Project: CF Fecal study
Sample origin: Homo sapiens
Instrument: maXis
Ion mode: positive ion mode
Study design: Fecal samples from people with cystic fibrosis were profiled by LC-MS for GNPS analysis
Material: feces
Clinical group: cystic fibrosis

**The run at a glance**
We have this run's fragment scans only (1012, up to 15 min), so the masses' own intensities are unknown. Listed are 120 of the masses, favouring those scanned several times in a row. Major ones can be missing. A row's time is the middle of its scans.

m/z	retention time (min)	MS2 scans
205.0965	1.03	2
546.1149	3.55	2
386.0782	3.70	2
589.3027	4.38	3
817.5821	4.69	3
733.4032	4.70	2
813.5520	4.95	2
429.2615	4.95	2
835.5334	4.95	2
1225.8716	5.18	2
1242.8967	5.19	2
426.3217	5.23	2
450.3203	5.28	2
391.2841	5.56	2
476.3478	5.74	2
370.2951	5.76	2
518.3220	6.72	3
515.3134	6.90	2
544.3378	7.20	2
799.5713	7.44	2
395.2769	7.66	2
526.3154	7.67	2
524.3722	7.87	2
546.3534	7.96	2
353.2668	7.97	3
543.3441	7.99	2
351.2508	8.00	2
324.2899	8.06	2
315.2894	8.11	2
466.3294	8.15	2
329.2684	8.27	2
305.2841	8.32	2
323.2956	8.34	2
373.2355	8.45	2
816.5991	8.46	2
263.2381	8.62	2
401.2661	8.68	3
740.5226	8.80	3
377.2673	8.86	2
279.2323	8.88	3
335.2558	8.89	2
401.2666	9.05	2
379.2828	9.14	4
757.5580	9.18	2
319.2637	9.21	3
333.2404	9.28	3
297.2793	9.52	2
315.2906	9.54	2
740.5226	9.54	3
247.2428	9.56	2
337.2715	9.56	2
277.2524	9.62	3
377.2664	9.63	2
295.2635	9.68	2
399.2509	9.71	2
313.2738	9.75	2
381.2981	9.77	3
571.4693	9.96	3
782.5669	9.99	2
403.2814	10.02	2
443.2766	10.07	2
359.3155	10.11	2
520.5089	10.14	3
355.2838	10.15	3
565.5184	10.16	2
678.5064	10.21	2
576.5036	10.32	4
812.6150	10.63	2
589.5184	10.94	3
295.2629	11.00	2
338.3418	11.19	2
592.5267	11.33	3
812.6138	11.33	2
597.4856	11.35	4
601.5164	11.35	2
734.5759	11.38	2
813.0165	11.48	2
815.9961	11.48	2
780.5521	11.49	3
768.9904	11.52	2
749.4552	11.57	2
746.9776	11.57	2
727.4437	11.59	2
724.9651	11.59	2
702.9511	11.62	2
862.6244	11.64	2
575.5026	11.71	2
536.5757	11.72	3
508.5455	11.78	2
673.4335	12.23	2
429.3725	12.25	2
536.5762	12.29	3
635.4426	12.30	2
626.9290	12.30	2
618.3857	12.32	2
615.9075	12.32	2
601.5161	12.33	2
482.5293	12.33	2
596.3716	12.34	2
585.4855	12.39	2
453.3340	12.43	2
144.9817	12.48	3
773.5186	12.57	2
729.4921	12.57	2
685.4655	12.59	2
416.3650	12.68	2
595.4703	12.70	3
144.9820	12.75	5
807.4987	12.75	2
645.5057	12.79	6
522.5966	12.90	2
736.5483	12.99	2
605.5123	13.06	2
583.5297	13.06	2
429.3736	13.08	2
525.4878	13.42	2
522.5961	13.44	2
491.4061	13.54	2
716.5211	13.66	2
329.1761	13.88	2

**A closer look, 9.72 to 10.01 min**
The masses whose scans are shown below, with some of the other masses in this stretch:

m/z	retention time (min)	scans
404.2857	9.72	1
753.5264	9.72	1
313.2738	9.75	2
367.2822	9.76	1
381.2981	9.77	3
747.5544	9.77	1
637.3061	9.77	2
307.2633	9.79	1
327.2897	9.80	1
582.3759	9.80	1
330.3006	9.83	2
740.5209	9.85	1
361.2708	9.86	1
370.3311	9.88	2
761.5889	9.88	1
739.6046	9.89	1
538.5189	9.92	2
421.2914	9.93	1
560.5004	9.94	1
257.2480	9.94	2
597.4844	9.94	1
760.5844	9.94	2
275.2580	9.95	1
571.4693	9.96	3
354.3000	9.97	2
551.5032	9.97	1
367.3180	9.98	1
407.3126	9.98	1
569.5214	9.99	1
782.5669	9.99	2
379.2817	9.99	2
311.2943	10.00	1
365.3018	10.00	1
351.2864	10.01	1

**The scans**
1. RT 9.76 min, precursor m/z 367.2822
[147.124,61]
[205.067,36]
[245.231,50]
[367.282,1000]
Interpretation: Ion formula C20H40NaO4+; adduct and structure open. Another ion of the same compound would help confirm this.

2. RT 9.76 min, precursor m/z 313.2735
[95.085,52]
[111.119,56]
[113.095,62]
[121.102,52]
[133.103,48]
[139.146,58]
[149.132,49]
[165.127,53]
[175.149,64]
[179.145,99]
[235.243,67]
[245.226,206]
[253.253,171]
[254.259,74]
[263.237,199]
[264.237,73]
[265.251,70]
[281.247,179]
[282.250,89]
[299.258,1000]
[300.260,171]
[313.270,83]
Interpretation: Ion C19H37O3+, likely [M+H]+ of C19H36O3; structure open. Likely class: Fatty Acyls.
Ranked candidates for C19H36O3 [M+H]+:
- Methyl 10-oxooctadecanoate, CCCCCCCCC(=O)CCCCCCCCC(=O)OC (44%)
- other (56%)
Assigned peaks:
- 95.085: C7H11+
- 149.132: C11H17+
- 165.127: C11H17O+
- 235.243: C17H31+ (loss of C2H6O3)
- 245.226: C18H29+
- 253.253: C17H33O+ (loss of C2H4O2)
- 263.237: C18H31O+
- 265.251: C18H33O+ (loss of CH4O2)
- 281.247: C18H33O2+ (loss of CH4O)
- 299.258: C18H35O3+ (loss of CH2)
- 313.270: C19H37O3+ precursor

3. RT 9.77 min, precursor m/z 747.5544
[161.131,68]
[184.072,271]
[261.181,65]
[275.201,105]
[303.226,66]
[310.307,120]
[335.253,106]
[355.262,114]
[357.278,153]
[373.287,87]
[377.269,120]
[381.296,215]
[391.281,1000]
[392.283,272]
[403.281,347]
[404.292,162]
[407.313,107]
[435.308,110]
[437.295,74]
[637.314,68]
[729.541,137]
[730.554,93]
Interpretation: Losses from the precursor: H2O to 729.541. Formula: undetermined. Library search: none.

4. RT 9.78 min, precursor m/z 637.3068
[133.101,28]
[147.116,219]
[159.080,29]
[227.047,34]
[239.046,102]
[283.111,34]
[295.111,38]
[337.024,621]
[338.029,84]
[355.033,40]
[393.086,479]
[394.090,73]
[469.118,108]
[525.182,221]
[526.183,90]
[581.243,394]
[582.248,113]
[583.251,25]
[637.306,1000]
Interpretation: Tentative composition C33H51O8P2+.
Ranked candidates for C33H50O8P2 [M+H]+:
- CC(C)(C)c1ccc(OP2(=O)OCC3(CO2)COP(=O)(Oc2ccc(C(C)(C)C)cc2C(C)(C)C)OC3)c(C(C)(C)C)c1 (47%)
- other (53%)
Assigned peaks:
- 133.101: C10H13+
- 147.116: C11H15+
- 159.080: C11H11O+
- 227.047: C10H12O4P+
- 239.046: C11H12O4P+
- 283.111: C21H15O+
- 295.111: C22H15O+
- 393.086: C15H23O8P2+
- 469.118: C21H27O8P2+ (loss of C12H24)
- 581.243: C29H43O8P2+ (loss of C4H8)
- 637.306: C33H51O8P2+ precursor

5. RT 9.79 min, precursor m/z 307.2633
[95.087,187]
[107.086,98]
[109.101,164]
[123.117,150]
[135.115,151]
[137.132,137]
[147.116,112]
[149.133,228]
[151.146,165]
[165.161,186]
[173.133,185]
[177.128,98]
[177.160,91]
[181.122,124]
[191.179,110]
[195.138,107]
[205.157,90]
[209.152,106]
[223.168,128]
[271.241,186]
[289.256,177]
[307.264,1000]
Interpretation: Ion formula C20H35O2+; adduct and structure open.

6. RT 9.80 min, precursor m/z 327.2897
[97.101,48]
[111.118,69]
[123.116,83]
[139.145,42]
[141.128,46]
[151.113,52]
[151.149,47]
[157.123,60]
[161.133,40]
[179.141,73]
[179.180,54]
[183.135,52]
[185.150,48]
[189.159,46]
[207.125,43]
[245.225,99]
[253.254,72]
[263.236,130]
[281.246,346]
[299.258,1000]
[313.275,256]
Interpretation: Ion C20H39O3+, likely [M+H]+ of C20H38O3; structure open.
Assigned peaks:
- 97.101: C7H13+
- 123.116: C9H15+
- 141.128: C9H17O+ (loss of C11H22O2)
- 179.180: C13H23+ (loss of C7H16O3)
- 245.225: C18H29+
- 263.236: C18H31O+
- 281.246: C18H33O2+ (loss of C2H6O)
- 299.258: C18H35O3+ (loss of C2H4)
- 313.275: C19H37O3+ (loss of CH2)

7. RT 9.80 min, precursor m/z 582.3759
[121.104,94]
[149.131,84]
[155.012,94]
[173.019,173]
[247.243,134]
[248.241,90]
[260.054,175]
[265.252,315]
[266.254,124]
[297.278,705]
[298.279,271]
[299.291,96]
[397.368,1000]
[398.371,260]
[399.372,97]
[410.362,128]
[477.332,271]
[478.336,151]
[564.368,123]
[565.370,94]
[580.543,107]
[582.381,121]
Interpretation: Tentatively the lipid LPS 22:0 (C28H56NO9P, [M+H]+).
Assigned peaks:
- 149.131: C11H17+
- 247.243: C18H31+
- 265.252: C18H33O+
- 297.278: C19H37O2+
- 397.368: C25H49O3+ (loss of C3H8NO6P)
- 410.362: C25H48NO3+ (loss of C3H9O6P)
- 477.332: C25H50O6P+ (loss of C3H7NO3)
- 582.381: C28H57NO9P+ precursor

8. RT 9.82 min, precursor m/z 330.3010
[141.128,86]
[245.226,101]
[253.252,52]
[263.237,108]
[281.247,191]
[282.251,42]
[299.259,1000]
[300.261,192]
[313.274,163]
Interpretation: Elutes with scan 2, and together they fit one molecule, C19H36O3, as [M+H]+ there and [M+NH4]+ here. So this ion is probably C19H40NO3+.
Ranked candidates for C19H36O3 [M+NH4]+:
- Methyl 10-oxooctadecanoate, CCCCCCCCC(=O)CCCCCCCCC(=O)OC (26%)
- Methyl 12-oxooctadecanoate, CCCCCCC(=O)CCCCCCCCCCC(=O)OC (5%)
- Methyl 9-oxooctadecanoate, CCCCCCCCCC(=O)CCCCCCCC(=O)OC (3%)
- other (66%)
Assigned peaks:
- 141.128: C9H17O+ (loss of C10H23NO2)
- 245.226: C18H29+
- 253.252: C17H33O+ (loss of C2H7NO2)
- 263.237: C18H31O+
- 281.247: C18H33O2+
- 299.259: C18H35O3+ (loss of CH5N)
- 313.274: C19H37O3+ (loss of NH3)

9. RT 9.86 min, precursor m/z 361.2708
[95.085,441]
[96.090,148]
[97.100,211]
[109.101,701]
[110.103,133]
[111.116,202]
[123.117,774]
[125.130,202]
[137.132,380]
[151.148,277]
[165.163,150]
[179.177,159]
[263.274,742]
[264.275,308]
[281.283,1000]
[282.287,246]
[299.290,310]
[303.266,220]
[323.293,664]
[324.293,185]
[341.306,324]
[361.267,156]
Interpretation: Low-mass fragments fit 165.163 C12H21+, 151.148 C11H19+, 137.132 C10H17+, 123.117 C9H15+, 111.116 C8H15+, 109.101 C8H13+, 97.100 C7H13+, 95.085 C7H11+. Formula: undetermined. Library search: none.

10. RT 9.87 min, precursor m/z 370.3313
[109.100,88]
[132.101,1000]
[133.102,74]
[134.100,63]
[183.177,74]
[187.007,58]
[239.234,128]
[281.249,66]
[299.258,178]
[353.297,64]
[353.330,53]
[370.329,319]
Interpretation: Tentatively Leu-C16:0, CCCCCCCCCCCCCCCC(=O)NC(CC(C)C)C(=O)O or a related isomer (C22H43NO3, [M+H]+). Likely class: Carboxylic acids and derivatives.
Ranked candidates for C22H43NO3 [M+H]+:
- Leu-C16:0, CCCCCCCCCCCCCCCC(=O)NC(CC(C)C)C(=O)O (34%)
- N-Palmitoyl isoleucine, CCCCCCCCCCCCCCCC(=O)NC(C(=O)O)C(C)CC (7%)
- other (59%)
Assigned peaks:
- 109.100: C8H13+
- 132.101: C6H14NO2+
- 299.258: C18H35O3+ (loss of C4H9N)
- 370.329: C22H44NO3+ precursor

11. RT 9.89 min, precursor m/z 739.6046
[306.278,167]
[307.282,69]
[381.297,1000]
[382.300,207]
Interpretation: Tentative composition C42H84NaO8+.

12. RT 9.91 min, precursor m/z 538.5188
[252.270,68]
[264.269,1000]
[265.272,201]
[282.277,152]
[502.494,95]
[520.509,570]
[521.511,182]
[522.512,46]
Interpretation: Level 3: Cer 18:1;O2/16:0 | C34H67NO3 | [M+H]+. Double-bond positions are not determined.
Assigned peaks:
- 264.269: C18H34N+
- 282.277: C18H36NO+
- 520.509: C34H66NO2+ (loss of H2O)

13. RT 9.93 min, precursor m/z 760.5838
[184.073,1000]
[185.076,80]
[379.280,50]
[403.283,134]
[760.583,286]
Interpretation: [M+H]+ of PC 34:1, C42H82NO8P (rule-based lipid annotation).
Assigned peaks:
- 184.073: C5H15NO4P+
- 403.283: C25H39O4+
- 760.583: C42H83NO8P+ precursor

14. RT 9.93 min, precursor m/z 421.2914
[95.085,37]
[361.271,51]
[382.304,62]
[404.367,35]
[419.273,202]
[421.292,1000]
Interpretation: Losses from the precursor: C2H4O2 to 361.271. Low-mass fragments fit 95.085 C7H11+. Formula: undetermined. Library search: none.

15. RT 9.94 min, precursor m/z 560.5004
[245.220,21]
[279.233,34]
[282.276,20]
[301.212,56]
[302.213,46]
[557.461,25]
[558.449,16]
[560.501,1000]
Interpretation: Comes out with scan 12, and the two masses fit one molecule, C34H67NO3, as [M+H]+ there and [M+Na]+ here. That would make the ion C34H67NNaO3+.

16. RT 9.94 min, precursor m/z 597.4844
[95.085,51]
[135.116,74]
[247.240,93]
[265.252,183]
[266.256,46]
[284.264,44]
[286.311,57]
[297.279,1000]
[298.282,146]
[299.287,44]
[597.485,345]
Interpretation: Low-mass fragments fit 135.116 C10H15+, 95.085 C7H11+. Formula: undetermined. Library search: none.

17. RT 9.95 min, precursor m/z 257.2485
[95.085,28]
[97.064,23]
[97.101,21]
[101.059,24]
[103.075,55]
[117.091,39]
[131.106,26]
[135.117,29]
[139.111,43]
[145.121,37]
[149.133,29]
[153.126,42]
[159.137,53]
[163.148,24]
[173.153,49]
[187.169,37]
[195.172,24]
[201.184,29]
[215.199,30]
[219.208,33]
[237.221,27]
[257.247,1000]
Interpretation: Tentative composition C16H33O2+.
Assigned peaks:
- 95.085: C7H11+
- 97.064: C6H9O+
- 97.101: C7H13+ (loss of C9H20O2)
- 101.059: C5H9O2+ (loss of C11H24)
- 103.075: C5H11O2+ (loss of C11H22)
- 117.091: C6H13O2+ (loss of C10H20)
- 131.106: C7H15O2+ (loss of C9H18)
- 135.117: C10H15+
- 139.111: C9H15O+
- 145.121: C8H17O2+ (loss of C8H16)
- 159.137: C9H19O2+ (loss of C7H14)
- 173.153: C10H21O2+ (loss of C6H12)
- 187.169: C11H23O2+ (loss of C5H10)
- 201.184: C12H25O2+ (loss of C4H8)
- 257.247: C16H33O2+ precursor

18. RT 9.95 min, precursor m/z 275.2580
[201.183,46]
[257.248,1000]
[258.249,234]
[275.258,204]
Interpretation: Ion formula C16H35O3+; adduct and structure open. A better scan would help confirm this.
Assigned peaks:
- 257.248: C16H33O2+ (loss of H2O)
- 275.258: C16H35O3+ precursor

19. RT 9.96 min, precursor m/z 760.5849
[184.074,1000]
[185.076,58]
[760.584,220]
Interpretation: PC 34:1, C42H82NO8P, [M+H]+; phosphatidylcholine by its class-specific fragments.
Assigned peaks:
- 184.074: C5H15NO4P+
- 760.584: C42H83NO8P+ precursor

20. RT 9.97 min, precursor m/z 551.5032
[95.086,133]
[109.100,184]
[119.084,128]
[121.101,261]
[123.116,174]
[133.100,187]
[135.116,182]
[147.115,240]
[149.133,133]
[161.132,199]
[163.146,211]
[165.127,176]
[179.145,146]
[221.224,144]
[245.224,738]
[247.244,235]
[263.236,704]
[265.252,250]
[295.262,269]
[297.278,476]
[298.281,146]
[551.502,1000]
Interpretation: Ion formula C35H67O4+; adduct and structure open. Likely class: Fatty Acyls.
Assigned peaks:
- 95.086: C7H11+
- 109.100: C8H13+
- 121.101: C9H13+
- 123.116: C9H15+
- 133.100: C10H13+
- 135.116: C10H15+
- 149.133: C11H17+
- 161.132: C12H17+
- 165.127: C11H17O+
- 245.224: C18H29+
- 263.236: C18H31O+
- 265.252: C18H33O+
- 295.262: C19H35O2+
- 297.278: C19H37O2+
- 551.502: C35H67O4+ precursor

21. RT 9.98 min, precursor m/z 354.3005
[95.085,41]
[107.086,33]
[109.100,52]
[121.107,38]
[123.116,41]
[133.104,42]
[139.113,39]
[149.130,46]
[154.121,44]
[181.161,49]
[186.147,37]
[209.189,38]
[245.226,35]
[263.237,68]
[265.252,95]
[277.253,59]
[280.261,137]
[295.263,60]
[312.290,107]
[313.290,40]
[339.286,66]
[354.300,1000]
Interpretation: Ion formula C21H40NO3+; adduct and structure open.
Assigned peaks:
- 95.085: C7H11+
- 107.086: C8H11+
- 109.100: C8H13+
- 123.116: C9H15+
- 186.147: C10H20NO2+ (loss of C11H20O)
- 209.189: C14H25O+ (loss of C7H15NO2)
- 245.226: C18H29+
- 263.237: C18H31O+ (loss of C3H9NO2)
- 265.252: C18H33O+ (loss of C3H7NO2)
- 277.253: C19H33O+ (loss of C2H7NO2)
- 280.261: C18H34NO+ (loss of C3H6O2)
- 295.263: C19H35O2+ (loss of C2H5NO)
- 312.290: C19H38NO2+ (loss of C2H2O)
- 354.300: C21H40NO3+ precursor

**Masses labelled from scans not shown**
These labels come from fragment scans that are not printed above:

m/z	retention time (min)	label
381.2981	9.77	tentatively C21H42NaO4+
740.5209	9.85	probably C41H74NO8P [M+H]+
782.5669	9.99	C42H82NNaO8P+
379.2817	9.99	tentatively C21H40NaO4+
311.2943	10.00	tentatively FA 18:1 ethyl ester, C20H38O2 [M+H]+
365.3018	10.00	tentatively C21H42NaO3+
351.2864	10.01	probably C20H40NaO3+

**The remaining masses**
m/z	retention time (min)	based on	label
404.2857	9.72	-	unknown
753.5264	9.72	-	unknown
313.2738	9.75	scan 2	probably C19H36O3 [M+H]+
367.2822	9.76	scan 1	probably C20H40NaO4+
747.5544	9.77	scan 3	unknown
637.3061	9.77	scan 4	tentatively C33H51O8P2+
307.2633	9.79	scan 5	probably C20H35O2+
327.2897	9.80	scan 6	probably C20H38O3 [M+H]+
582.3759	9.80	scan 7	tentatively LPS 22:0, C28H56NO9P [M+H]+
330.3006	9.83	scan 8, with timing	probably [M+NH4]+ of the molecule that gives 313.2738 (C19H36O3)
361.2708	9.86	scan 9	unknown
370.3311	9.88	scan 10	tentatively Leu-C16:0 or an isomer, C22H43NO3 [M+H]+
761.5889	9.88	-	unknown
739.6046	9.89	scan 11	tentatively C42H84NaO8+
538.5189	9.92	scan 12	Cer 18:1;O2/16:0, C34H67NO3 [M+H]+
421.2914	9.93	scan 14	unknown
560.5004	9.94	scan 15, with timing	probably [M+Na]+ of the molecule that gives 538.5189 (Cer 18:1;O2/16:0)
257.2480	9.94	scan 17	tentatively C16H33O2+
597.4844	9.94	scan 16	unknown
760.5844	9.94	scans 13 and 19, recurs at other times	PC 34:1, C42H82NO8P [M+H]+ (perhaps background, or a peak's tail)
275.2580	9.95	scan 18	probably C16H35O3+
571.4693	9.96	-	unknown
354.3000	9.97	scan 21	C21H40NO3+
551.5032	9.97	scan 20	C35H67O4+
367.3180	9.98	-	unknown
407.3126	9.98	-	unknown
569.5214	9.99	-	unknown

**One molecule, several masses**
- At 9.75 min, 2 masses probably come from one molecule, C19H36O3: 313.2738 [M+H]+ and 330.3006 [M+NH4]+.
- At 9.92 min, 2 masses probably come from one molecule, Cer 18:1;O2/16:0 (C34H67NO3): 538.5189 [M+H]+ and 560.5004 [M+Na]+.